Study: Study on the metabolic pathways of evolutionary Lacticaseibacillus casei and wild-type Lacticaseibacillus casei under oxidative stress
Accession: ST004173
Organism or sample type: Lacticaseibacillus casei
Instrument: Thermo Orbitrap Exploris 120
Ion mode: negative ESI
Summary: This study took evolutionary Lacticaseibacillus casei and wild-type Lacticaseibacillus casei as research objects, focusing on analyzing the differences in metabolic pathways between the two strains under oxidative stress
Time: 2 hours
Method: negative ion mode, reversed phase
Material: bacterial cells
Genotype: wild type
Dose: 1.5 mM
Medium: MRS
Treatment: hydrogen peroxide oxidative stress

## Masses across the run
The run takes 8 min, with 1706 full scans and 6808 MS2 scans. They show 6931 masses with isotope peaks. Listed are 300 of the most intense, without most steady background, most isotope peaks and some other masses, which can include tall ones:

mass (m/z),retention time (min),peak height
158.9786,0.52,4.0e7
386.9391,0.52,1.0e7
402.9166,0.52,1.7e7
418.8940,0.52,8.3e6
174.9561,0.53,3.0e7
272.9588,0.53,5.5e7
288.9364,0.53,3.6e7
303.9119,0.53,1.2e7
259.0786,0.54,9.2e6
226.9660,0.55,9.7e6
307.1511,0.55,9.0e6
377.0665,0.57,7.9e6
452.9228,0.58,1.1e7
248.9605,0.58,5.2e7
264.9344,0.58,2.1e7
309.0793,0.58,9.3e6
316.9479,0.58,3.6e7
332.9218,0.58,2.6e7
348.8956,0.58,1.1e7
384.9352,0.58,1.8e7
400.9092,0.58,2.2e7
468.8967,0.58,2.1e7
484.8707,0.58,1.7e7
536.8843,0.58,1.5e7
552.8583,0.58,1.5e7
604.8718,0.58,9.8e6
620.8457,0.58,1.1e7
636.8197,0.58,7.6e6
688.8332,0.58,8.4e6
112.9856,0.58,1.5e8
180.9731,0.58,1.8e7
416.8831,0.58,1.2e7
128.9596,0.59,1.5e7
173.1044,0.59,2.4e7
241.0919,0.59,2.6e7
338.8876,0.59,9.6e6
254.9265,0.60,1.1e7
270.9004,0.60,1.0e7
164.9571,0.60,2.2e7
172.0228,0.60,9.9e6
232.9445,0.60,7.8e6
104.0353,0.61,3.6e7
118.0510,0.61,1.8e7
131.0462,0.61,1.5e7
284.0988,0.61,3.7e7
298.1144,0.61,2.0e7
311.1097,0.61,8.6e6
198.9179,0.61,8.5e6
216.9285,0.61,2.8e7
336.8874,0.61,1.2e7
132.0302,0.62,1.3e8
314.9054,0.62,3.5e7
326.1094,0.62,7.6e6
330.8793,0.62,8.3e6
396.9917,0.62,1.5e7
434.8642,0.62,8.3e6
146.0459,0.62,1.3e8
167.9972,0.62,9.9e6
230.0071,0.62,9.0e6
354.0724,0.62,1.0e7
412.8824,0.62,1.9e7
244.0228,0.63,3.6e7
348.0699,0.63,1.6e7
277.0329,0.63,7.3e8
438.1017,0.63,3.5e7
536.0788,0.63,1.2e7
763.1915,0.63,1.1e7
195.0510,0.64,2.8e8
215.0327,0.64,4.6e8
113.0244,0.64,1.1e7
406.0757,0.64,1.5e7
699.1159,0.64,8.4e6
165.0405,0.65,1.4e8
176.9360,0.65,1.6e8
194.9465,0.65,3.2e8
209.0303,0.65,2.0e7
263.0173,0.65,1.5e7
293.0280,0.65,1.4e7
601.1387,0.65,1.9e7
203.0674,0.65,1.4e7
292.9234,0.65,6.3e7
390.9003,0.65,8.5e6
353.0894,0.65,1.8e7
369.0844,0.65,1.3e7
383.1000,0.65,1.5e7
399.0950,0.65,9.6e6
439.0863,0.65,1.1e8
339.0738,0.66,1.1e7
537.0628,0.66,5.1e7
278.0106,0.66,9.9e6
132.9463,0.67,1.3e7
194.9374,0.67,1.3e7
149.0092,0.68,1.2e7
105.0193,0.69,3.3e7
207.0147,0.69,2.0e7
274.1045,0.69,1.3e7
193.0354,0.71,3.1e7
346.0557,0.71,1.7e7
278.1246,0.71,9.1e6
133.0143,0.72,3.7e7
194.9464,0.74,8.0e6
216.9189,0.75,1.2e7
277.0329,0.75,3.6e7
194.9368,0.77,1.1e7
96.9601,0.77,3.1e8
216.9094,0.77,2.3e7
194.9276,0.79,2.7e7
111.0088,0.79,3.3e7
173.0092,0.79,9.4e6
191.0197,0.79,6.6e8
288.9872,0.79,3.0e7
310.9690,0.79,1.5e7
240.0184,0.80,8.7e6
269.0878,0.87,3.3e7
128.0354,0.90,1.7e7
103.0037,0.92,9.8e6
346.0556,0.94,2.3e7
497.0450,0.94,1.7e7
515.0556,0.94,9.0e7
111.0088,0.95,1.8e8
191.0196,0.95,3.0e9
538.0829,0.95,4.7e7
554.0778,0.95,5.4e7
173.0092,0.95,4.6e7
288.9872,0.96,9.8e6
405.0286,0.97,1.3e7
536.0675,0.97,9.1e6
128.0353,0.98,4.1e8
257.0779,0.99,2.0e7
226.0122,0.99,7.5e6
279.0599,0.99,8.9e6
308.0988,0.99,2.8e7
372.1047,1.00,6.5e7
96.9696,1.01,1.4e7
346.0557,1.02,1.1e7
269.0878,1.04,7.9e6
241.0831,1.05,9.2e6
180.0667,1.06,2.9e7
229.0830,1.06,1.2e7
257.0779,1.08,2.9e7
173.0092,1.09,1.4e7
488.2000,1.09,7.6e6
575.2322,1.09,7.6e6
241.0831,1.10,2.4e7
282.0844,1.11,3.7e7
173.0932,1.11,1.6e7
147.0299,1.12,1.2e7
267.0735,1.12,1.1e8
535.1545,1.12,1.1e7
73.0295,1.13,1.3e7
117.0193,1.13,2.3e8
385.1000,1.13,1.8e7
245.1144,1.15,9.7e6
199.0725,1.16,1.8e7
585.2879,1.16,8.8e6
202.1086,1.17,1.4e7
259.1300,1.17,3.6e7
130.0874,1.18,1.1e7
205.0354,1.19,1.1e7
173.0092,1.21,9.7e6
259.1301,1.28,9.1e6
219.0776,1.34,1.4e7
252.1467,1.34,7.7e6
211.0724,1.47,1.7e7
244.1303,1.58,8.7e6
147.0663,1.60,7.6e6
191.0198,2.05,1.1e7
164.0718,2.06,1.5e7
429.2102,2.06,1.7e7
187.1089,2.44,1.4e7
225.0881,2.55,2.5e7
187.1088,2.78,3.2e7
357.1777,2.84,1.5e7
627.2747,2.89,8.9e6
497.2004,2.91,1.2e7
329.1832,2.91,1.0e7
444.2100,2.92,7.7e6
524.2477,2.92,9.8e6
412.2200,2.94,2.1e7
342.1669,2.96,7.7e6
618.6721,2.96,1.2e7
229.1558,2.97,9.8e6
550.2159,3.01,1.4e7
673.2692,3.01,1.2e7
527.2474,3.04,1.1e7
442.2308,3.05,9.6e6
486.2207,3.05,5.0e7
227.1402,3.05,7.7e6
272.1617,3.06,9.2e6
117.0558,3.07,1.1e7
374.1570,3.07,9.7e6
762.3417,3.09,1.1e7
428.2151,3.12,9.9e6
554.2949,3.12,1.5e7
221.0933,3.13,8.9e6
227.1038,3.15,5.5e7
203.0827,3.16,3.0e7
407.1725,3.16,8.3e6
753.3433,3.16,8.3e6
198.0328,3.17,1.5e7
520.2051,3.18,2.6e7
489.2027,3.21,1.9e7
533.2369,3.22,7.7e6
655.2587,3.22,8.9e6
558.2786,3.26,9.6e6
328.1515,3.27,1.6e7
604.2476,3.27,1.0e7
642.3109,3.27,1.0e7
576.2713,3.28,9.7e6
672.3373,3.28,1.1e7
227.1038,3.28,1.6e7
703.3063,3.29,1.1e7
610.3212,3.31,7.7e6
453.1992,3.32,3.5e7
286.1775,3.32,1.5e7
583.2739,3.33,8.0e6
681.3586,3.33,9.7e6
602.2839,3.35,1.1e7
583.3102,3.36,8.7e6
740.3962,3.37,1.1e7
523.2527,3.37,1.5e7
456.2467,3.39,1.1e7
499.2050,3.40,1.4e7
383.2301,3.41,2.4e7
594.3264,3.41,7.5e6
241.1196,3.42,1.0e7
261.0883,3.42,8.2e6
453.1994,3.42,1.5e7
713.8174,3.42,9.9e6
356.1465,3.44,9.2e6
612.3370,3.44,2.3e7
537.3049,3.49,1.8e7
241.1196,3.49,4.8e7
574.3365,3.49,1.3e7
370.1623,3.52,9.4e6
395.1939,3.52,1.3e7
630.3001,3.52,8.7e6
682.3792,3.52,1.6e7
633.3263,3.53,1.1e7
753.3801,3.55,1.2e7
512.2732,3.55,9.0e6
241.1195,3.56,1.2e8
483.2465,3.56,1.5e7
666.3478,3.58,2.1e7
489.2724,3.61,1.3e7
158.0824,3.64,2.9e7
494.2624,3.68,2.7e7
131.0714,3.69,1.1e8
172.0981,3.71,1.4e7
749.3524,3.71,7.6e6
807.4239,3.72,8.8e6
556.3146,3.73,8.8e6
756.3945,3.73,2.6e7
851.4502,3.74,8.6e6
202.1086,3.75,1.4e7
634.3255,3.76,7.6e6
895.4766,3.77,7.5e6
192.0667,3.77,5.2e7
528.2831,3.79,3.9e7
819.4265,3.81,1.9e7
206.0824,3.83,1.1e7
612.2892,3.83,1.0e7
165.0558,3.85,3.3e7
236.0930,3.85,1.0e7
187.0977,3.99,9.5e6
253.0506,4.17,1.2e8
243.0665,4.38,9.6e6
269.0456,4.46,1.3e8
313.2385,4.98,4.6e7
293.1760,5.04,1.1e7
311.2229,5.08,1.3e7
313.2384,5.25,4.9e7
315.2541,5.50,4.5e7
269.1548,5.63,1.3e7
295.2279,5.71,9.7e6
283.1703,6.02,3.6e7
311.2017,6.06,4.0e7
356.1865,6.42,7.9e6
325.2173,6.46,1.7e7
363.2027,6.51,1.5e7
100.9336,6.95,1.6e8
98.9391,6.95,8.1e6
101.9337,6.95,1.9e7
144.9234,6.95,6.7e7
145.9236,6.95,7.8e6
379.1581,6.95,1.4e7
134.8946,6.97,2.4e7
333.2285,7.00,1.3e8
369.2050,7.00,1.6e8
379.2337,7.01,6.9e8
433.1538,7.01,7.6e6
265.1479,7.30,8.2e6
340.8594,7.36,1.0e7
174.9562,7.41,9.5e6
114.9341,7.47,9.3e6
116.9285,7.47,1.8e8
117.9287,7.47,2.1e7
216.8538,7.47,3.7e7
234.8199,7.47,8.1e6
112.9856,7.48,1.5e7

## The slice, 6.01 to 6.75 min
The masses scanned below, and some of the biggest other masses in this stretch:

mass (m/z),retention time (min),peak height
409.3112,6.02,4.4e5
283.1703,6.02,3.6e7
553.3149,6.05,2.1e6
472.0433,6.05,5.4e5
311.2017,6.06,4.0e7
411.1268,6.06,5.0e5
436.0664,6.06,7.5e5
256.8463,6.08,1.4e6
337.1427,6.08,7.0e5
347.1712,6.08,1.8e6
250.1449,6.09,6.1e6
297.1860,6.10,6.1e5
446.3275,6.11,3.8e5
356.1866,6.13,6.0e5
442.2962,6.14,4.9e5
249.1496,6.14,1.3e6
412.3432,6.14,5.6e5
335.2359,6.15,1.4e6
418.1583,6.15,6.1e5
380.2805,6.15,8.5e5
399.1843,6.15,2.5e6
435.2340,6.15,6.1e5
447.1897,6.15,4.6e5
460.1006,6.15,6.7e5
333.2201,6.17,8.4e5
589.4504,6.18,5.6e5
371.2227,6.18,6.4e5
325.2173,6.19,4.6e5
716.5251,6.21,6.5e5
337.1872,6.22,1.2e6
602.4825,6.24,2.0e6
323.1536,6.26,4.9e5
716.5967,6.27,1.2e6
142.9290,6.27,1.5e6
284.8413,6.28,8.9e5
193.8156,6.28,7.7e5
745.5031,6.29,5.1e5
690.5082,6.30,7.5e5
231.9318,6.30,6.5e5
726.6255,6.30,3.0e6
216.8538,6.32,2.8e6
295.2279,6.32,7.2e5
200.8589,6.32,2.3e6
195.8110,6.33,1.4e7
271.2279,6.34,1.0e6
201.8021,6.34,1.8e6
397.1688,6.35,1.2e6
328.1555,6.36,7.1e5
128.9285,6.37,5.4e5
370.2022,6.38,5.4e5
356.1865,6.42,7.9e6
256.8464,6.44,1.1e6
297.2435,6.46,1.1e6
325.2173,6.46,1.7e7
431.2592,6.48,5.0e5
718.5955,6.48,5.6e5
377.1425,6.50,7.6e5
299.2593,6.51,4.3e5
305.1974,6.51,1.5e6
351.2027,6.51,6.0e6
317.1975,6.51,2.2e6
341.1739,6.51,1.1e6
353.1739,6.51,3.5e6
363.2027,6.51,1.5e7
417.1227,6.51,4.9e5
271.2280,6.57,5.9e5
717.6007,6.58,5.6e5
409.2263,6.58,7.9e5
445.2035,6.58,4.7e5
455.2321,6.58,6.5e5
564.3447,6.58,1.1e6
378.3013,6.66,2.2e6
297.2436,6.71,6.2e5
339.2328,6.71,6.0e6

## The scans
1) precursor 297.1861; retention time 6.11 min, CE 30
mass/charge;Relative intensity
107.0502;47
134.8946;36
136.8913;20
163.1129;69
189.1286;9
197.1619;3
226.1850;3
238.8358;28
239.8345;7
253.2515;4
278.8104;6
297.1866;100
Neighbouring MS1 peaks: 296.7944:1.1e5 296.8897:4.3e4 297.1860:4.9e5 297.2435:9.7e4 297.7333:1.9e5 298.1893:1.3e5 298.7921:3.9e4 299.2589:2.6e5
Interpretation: C20H25O2-; most likely C20H26O2 as [M-H]-. No structure assigned. (p = 0.96). Class: Benzene and substituted derivatives.
Peak assignments: 107.0502: C7H7O-; 163.1129: C11H15O-; 189.1286: C13H17O-; 297.1866: C20H25O2- precursor

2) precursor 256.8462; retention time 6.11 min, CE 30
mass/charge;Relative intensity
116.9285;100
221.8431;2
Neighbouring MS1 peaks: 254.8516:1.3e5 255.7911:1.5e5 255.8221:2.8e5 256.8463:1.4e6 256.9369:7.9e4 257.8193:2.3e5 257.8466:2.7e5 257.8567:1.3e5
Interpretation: Likely inorganic or metal-containing ion. This scan alone may not settle the call. (p = 0.78)

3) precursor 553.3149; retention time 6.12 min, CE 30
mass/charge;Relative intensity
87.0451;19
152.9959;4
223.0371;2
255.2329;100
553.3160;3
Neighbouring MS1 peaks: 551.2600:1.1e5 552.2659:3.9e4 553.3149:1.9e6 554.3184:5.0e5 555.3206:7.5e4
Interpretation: Ion formula probably C26H50O10P-.
Peak assignments: 87.0451: C4H7O2-; 255.2329: C16H31O2-; 553.3160: C26H50O10P- precursor

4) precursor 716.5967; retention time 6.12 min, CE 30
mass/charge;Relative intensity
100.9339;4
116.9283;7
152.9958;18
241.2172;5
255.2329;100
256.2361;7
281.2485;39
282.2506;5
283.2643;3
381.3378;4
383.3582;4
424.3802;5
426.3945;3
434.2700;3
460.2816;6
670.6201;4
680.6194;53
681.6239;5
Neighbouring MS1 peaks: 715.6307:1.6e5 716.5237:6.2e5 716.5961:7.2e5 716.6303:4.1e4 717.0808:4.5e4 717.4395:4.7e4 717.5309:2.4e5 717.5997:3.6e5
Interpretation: C42H83ClNO5-; most likely C42H83NO5 as [M+Cl]-. No structure assigned. (p = 0.78).
Peak assignments: 152.9958: C4H6ClO4-; 241.2172: C15H29O2-; 255.2329: C16H31O2-; 281.2485: C18H33O2-; 381.3378: C24H45O3-; 424.3802: C26H50NO3-; 680.6194: C42H82NO5- (HCl lost)

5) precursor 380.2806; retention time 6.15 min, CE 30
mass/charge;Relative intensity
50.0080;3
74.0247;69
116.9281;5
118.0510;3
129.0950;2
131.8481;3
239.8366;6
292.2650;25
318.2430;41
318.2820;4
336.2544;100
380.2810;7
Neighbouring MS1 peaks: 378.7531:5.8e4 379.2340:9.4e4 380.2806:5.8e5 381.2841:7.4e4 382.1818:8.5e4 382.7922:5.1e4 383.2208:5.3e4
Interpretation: C22H38NO4-; most likely C22H39NO4 as [M-H]-. No structure assigned. (p = 0.99). Class: Carboxylic acids and derivatives.
Peak assignments: 74.0247: C2H4NO2-; 292.2650: C19H34NO- (C3H4O3 lost); 318.2430: C20H32NO2- (C2H6O2 lost); 336.2544: C20H34NO3- (C2H4O lost); 380.2810: C22H38NO4- precursor

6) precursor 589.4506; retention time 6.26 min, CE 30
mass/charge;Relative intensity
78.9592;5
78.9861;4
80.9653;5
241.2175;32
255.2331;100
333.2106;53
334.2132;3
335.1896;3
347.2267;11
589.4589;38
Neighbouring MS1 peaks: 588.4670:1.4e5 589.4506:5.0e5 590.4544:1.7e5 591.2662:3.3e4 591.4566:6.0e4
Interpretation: Formula candidates: C33H65O6S- 0.88; C35H62N2O3P- 0.11. Assuming C33H65O6S-: fragment formulas: 347.2267 C18H35O4S-, 333.2106 C17H33O4S-, 255.2331 C16H31O2-, 241.2175 C15H29O2-, 80.9653 HO3S-, 78.9861 CH3O2S-.

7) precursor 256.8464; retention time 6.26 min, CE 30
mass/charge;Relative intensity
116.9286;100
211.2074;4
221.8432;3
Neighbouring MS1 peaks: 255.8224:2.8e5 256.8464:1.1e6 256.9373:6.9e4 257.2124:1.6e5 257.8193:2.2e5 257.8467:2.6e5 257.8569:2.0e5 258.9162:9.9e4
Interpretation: Likely inorganic or metal-containing ion. (p = 0.80)

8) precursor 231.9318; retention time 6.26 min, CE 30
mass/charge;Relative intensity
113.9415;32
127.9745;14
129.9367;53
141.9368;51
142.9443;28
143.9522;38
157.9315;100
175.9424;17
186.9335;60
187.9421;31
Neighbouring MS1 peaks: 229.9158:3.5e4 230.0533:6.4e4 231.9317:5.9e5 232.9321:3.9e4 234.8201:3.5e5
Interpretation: Likely inorganic or metal-containing ion. (p = 0.80)

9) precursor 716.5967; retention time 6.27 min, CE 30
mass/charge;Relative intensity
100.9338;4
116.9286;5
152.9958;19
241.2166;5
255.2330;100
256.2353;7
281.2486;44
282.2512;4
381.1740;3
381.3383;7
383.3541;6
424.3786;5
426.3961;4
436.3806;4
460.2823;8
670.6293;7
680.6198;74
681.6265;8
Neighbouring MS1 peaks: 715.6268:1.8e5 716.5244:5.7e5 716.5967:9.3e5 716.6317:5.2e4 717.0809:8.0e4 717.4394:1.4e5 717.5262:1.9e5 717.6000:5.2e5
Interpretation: C42H83ClNO5-; most likely C42H83NO5 as [M+Cl]-. No structure assigned. (p = 0.78).
Peak assignments: 152.9958: C4H6ClO4-; 241.2166: C15H29O2-; 255.2330: C16H31O2-; 281.2486: C18H33O2-; 381.3383: C24H45O3-; 383.3541: C24H47O3-; 424.3786: C26H50NO3-; 680.6198: C42H82NO5- (HCl lost)

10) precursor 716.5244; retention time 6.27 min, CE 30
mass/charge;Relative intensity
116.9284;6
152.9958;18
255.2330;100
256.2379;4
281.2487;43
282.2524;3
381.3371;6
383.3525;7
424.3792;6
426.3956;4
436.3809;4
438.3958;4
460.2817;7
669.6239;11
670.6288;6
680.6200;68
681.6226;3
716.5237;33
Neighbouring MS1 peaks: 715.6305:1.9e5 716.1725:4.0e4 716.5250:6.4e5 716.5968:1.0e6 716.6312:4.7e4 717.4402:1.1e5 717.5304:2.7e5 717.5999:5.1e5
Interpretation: C39H75NO8P-; most likely C39H76NO8P as [M-H]-. No structure assigned. (p = 0.96) Class: Glycerophospholipids. The spectrum may be mixed.
Candidates for C39H76NO8P [M-H]-, with the chance of each: 24% LNAPE 16:0/N-18:1, CCCCCCCCC=CCCCCCCCC(=O)NCCOP(=O)(O)OCC(O)COC(=O)CCCCCCCCCCCCCCC; 3% CCCCCCC=CCCCCCCCCCC(=O)OCC(O)COP(=O)(O)OCCNC(=O)CCCCCCCCCCCCCCC; 73% something else
Peak assignments: 152.9958: C3H6O5P-; 255.2330: C16H31O2-; 281.2487: C18H33O2-; 381.3371: C24H45O3-; 383.3525: C24H47O3-; 424.3792: C26H50NO3-; 716.5237: C39H75NO8P- precursor

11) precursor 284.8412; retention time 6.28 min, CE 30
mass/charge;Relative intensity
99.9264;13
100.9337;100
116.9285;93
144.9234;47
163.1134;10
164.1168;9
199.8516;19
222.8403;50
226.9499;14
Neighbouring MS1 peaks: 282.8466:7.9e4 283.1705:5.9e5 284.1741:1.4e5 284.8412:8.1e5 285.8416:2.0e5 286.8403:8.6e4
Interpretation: Likely inorganic or metal-containing ion. (p = 0.80)

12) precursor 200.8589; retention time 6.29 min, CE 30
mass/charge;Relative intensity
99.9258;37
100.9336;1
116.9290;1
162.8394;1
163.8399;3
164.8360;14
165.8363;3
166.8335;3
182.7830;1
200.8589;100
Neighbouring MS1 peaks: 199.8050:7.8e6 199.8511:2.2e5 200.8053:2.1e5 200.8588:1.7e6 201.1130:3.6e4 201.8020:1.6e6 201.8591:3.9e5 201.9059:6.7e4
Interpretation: Likely inorganic or metal-containing ion. (p = 0.80)

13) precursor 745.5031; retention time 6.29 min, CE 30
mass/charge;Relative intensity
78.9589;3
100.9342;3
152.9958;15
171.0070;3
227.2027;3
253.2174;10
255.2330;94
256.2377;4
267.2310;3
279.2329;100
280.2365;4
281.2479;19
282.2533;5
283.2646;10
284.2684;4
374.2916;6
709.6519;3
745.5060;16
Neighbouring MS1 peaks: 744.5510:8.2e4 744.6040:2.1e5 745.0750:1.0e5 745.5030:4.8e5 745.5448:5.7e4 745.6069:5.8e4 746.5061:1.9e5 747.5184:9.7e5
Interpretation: phosphatidylglycerol (or its isomer BMP); PG 16:0_18:2; C40H75O10P; [M-H]-.
Peak assignments: 152.9958: C3H6O5P-; 253.2174: C16H29O2-; 255.2330: C16H31O2-; 279.2329: C18H31O2-; 281.2479: C18H33O2-; 283.2646: C18H35O2-; 745.5060: C40H74O10P- precursor

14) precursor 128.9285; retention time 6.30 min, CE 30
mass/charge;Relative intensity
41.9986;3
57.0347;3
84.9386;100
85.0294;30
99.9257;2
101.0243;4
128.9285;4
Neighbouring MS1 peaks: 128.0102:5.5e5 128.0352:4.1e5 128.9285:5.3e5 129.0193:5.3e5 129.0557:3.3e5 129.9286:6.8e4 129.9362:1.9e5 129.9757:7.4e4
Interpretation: Likely inorganic or metal-containing ion. (p = 0.80) The spectrum may be mixed.

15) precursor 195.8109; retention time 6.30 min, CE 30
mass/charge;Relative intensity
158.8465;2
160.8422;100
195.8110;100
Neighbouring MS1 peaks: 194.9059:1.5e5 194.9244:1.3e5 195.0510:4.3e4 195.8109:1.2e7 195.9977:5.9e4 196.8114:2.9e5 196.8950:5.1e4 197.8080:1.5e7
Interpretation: Likely inorganic or metal-containing ion. (p = 0.80)

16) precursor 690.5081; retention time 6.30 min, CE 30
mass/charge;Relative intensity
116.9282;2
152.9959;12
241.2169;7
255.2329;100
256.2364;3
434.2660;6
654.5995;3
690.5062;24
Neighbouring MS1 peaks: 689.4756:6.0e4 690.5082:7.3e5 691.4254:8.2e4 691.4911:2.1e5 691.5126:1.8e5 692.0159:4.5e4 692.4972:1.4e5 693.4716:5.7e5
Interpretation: The ion is C37H73NO8P-. (p = 1.00). Class: Glycerophospholipids.
Peak assignments: 152.9959: C3H6O5P-; 241.2169: C15H29O2-; 255.2329: C16H31O2-; 690.5062: C37H73NO8P- precursor

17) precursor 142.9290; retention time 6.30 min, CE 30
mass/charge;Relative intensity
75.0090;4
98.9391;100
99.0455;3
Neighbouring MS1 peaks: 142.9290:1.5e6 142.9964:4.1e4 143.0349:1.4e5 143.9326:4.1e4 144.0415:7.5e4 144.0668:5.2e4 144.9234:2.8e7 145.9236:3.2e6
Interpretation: Likely inorganic or metal-containing ion. (p = 0.80)

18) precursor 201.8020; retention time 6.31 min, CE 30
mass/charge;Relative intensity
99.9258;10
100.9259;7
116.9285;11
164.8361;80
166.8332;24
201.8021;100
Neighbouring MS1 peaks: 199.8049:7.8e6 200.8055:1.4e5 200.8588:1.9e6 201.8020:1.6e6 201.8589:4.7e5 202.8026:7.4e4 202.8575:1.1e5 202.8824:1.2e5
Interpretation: Likely inorganic or metal-containing ion. (p = 0.80)

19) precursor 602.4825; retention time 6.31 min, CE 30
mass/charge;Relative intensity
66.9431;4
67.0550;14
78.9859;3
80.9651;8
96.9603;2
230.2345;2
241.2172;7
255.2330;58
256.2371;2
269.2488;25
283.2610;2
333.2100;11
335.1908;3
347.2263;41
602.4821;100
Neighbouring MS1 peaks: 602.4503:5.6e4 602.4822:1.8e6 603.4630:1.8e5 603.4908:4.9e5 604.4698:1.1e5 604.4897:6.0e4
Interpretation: Ion formula probably C34H68NO5S-. (p = 0.69). Class: Fatty Acyls.
Peak assignments: 67.0550: C5H7-; 78.9859: CH3O2S-; 80.9651: HO3S-; 241.2172: C15H29O2-; 255.2330: C16H31O2-; 269.2488: C17H33O2-; 333.2100: C17H33O4S-; 335.1908: C16H31O5S-; 347.2263: C18H35O4S-; 602.4821: C34H68NO5S- precursor

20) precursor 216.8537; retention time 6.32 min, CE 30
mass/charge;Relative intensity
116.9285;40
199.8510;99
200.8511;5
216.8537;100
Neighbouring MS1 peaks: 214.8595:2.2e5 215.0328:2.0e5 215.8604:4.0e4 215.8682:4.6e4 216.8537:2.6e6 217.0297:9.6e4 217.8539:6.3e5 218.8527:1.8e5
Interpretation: Likely inorganic or metal-containing ion. (p = 0.80)

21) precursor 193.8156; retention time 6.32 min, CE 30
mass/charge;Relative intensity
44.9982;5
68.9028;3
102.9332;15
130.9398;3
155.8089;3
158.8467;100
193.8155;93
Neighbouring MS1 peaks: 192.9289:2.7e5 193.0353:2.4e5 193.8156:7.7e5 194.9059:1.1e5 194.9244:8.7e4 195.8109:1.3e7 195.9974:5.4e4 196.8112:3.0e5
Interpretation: Likely inorganic or metal-containing ion. (p = 0.80)

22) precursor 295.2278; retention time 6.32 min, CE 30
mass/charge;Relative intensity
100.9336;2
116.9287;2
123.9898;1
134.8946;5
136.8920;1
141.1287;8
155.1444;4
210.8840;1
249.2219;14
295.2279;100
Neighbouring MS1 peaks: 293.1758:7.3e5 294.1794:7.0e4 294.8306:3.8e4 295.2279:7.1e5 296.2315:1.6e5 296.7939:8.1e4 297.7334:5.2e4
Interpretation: The ion is C18H31O3-. (p = 1.00). Class: Fatty Acyls.
Peak assignments: 141.1287: C9H17O-; 155.1444: C10H19O-; 249.2219: C17H29O- (CH2O2 lost); 295.2279: C18H31O3- precursor

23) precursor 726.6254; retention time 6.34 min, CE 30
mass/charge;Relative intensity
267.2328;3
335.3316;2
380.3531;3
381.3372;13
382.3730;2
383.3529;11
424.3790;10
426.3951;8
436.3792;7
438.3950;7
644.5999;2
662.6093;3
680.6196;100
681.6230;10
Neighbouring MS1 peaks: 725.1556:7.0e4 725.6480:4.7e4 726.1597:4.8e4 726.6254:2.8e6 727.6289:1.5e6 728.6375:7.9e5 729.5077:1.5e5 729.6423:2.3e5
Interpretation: The ion is C43H84NO7-. (p = 1.00). Class: Sphingolipids.
Peak assignments: 381.3372: C24H45O3-; 383.3529: C24H47O3-; 424.3790: C26H50NO3-; 426.3951: C26H52NO3-; 436.3792: C27H50NO3-; 438.3950: C27H52NO3-; 680.6196: C42H82NO5- (CH2O2 lost)

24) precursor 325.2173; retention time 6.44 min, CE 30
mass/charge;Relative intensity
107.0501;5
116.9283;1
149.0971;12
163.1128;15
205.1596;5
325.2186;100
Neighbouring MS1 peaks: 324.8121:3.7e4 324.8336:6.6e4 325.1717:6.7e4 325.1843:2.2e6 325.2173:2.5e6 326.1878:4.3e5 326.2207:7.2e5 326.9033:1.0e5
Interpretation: C22H29O2-; most likely C22H30O2 as [M-H]-. No structure assigned. (p = 1.00). Class: Benzene and substituted derivatives.
Candidates for C22H30O2 [M-H]-, with the chance of each: 15% Cc1cc(Cc2cc(C)cc(C(C)(C)C)c2O)c(O)c(C(C)C)c1; 6% 2,4-ditert-butyl-6-[(2-hydroxy-5-methylphenyl)methyl]phenol, Cc1ccc(O)c(Cc2cc(C(C)(C)C)cc(C(C)(C)C)c2O)c1; 3% 2,6-ditert-butyl-4-[(2-hydroxy-5-methylphenyl)methyl]phenol, Cc1ccc(O)c(Cc2cc(C(C)(C)C)c(O)c(C(C)(C)C)c2)c1; 76% something else
Peak assignments: 107.0501: C7H7O-; 149.0971: C10H13O-; 163.1128: C11H15O-; 205.1596: C14H21O-; 325.2186: C22H29O2- precursor

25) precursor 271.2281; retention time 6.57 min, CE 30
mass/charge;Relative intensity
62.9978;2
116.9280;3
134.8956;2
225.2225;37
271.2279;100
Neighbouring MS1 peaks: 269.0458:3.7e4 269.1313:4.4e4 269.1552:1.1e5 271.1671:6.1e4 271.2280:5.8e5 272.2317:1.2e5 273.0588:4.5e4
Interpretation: The ion is C16H31O3-. (p = 1.00). Class: Fatty Acyls.
Peak assignments: 225.2225: C15H29O- (CH2O2 lost); 271.2279: C16H31O3- precursor

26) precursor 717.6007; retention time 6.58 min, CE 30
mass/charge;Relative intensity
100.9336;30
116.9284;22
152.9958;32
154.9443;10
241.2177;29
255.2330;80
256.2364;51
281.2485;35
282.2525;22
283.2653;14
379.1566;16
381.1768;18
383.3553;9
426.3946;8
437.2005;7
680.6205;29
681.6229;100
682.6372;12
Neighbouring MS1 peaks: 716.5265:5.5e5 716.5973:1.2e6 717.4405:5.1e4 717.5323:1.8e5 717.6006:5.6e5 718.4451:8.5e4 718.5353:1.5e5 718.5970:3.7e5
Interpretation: Ion formula probably C42H83ClNO5-. What was isolated is the M+1 isotope of that ion.

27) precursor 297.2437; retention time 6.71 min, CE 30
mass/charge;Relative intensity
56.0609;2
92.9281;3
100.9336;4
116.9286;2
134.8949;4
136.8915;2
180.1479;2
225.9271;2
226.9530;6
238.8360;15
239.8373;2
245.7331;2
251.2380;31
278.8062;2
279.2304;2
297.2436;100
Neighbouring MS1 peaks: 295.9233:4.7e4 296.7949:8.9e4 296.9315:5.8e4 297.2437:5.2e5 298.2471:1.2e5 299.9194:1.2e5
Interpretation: The ion is C18H33O3-. (p = 0.96). Class: Fatty Acyls.
Peak assignments: 251.2380: C17H31O- (CH2O2 lost); 297.2436: C18H33O3- precursor

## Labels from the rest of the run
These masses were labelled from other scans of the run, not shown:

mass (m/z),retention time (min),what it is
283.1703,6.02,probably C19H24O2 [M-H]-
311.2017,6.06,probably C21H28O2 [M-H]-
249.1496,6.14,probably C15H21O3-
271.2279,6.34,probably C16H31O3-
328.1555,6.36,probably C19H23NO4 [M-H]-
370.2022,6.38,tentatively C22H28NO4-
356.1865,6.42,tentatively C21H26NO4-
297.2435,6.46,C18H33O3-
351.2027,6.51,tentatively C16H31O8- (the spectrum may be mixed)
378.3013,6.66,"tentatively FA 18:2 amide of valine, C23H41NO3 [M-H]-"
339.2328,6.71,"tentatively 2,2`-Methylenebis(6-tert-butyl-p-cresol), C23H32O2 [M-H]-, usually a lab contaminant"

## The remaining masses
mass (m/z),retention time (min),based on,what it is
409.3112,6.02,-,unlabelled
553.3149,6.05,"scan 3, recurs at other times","tentatively C26H50O10P- (perhaps background, or a peak's tail)"
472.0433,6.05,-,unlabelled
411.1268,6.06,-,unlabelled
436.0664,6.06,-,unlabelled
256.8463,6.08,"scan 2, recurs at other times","probably an inorganic or metal-containing ion (perhaps background, or a peak's tail)"
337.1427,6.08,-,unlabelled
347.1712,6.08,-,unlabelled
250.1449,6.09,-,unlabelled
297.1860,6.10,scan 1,probably C20H26O2 [M-H]-
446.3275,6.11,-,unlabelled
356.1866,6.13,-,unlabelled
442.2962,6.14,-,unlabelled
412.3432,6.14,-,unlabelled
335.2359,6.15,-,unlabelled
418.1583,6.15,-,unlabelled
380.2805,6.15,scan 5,probably C22H39NO4 [M-H]-
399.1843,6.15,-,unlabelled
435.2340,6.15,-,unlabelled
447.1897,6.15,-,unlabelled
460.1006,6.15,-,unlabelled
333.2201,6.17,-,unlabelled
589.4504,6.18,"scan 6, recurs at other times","unlabelled (perhaps background, or a peak's tail)"
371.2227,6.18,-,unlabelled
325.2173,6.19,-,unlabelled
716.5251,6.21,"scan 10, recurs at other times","probably C39H76NO8P [M-H]- (the spectrum may be mixed) (perhaps background, or a peak's tail)"
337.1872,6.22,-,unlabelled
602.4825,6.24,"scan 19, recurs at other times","tentatively C34H68NO5S- (perhaps background, or a peak's tail)"
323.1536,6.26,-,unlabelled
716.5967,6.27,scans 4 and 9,probably C42H83NO5 [M+Cl]-
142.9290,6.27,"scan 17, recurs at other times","probably an inorganic or metal-containing ion (perhaps background, or a peak's tail)"
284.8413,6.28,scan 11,probably an inorganic or metal-containing ion
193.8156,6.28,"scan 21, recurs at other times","probably an inorganic or metal-containing ion (perhaps background, or a peak's tail)"
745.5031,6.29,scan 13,"PG 16:0_18:2 or its isomer BMP, C40H75O10P [M-H]-"
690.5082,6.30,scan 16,C37H73NO8P-
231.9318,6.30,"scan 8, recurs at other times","probably an inorganic or metal-containing ion (perhaps background, or a peak's tail)"
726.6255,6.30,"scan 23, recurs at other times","C43H84NO7- (perhaps background, or a peak's tail)"
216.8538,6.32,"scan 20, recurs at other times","probably an inorganic or metal-containing ion (perhaps background, or a peak's tail)"
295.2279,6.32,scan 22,C18H31O3-
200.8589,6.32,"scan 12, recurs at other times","probably an inorganic or metal-containing ion (perhaps background, or a peak's tail)"
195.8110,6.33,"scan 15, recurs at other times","probably an inorganic or metal-containing ion (perhaps background, or a peak's tail)"
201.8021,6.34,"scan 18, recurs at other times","probably an inorganic or metal-containing ion (perhaps background, or a peak's tail)"
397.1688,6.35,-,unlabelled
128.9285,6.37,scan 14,probably an inorganic or metal-containing ion
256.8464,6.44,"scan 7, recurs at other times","probably an inorganic or metal-containing ion (perhaps background, or a peak's tail)"
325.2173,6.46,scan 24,probably C22H30O2 [M-H]-
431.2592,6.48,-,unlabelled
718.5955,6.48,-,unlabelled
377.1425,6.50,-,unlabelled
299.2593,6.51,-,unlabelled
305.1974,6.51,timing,probably [M-H]- of the molecule that gives 351.2027 (tentatively C15H30O6)
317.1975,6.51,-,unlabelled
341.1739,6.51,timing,probably [M+Cl]- of the molecule that gives 351.2027 (tentatively C15H30O6)
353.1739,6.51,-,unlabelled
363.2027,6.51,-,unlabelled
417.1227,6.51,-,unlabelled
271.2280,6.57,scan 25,C16H31O3-
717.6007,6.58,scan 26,perhaps an isotope peak of C42H83ClNO5-
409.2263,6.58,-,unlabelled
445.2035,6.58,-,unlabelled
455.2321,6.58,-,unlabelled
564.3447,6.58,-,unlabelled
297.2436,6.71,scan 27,C18H33O3-

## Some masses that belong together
- At 6.51 min, 3 masses probably come from one molecule, C15H30O6: 351.2027 [M+HCOO]-, 305.1974 [M-H]- and 341.1739 [M+Cl]-.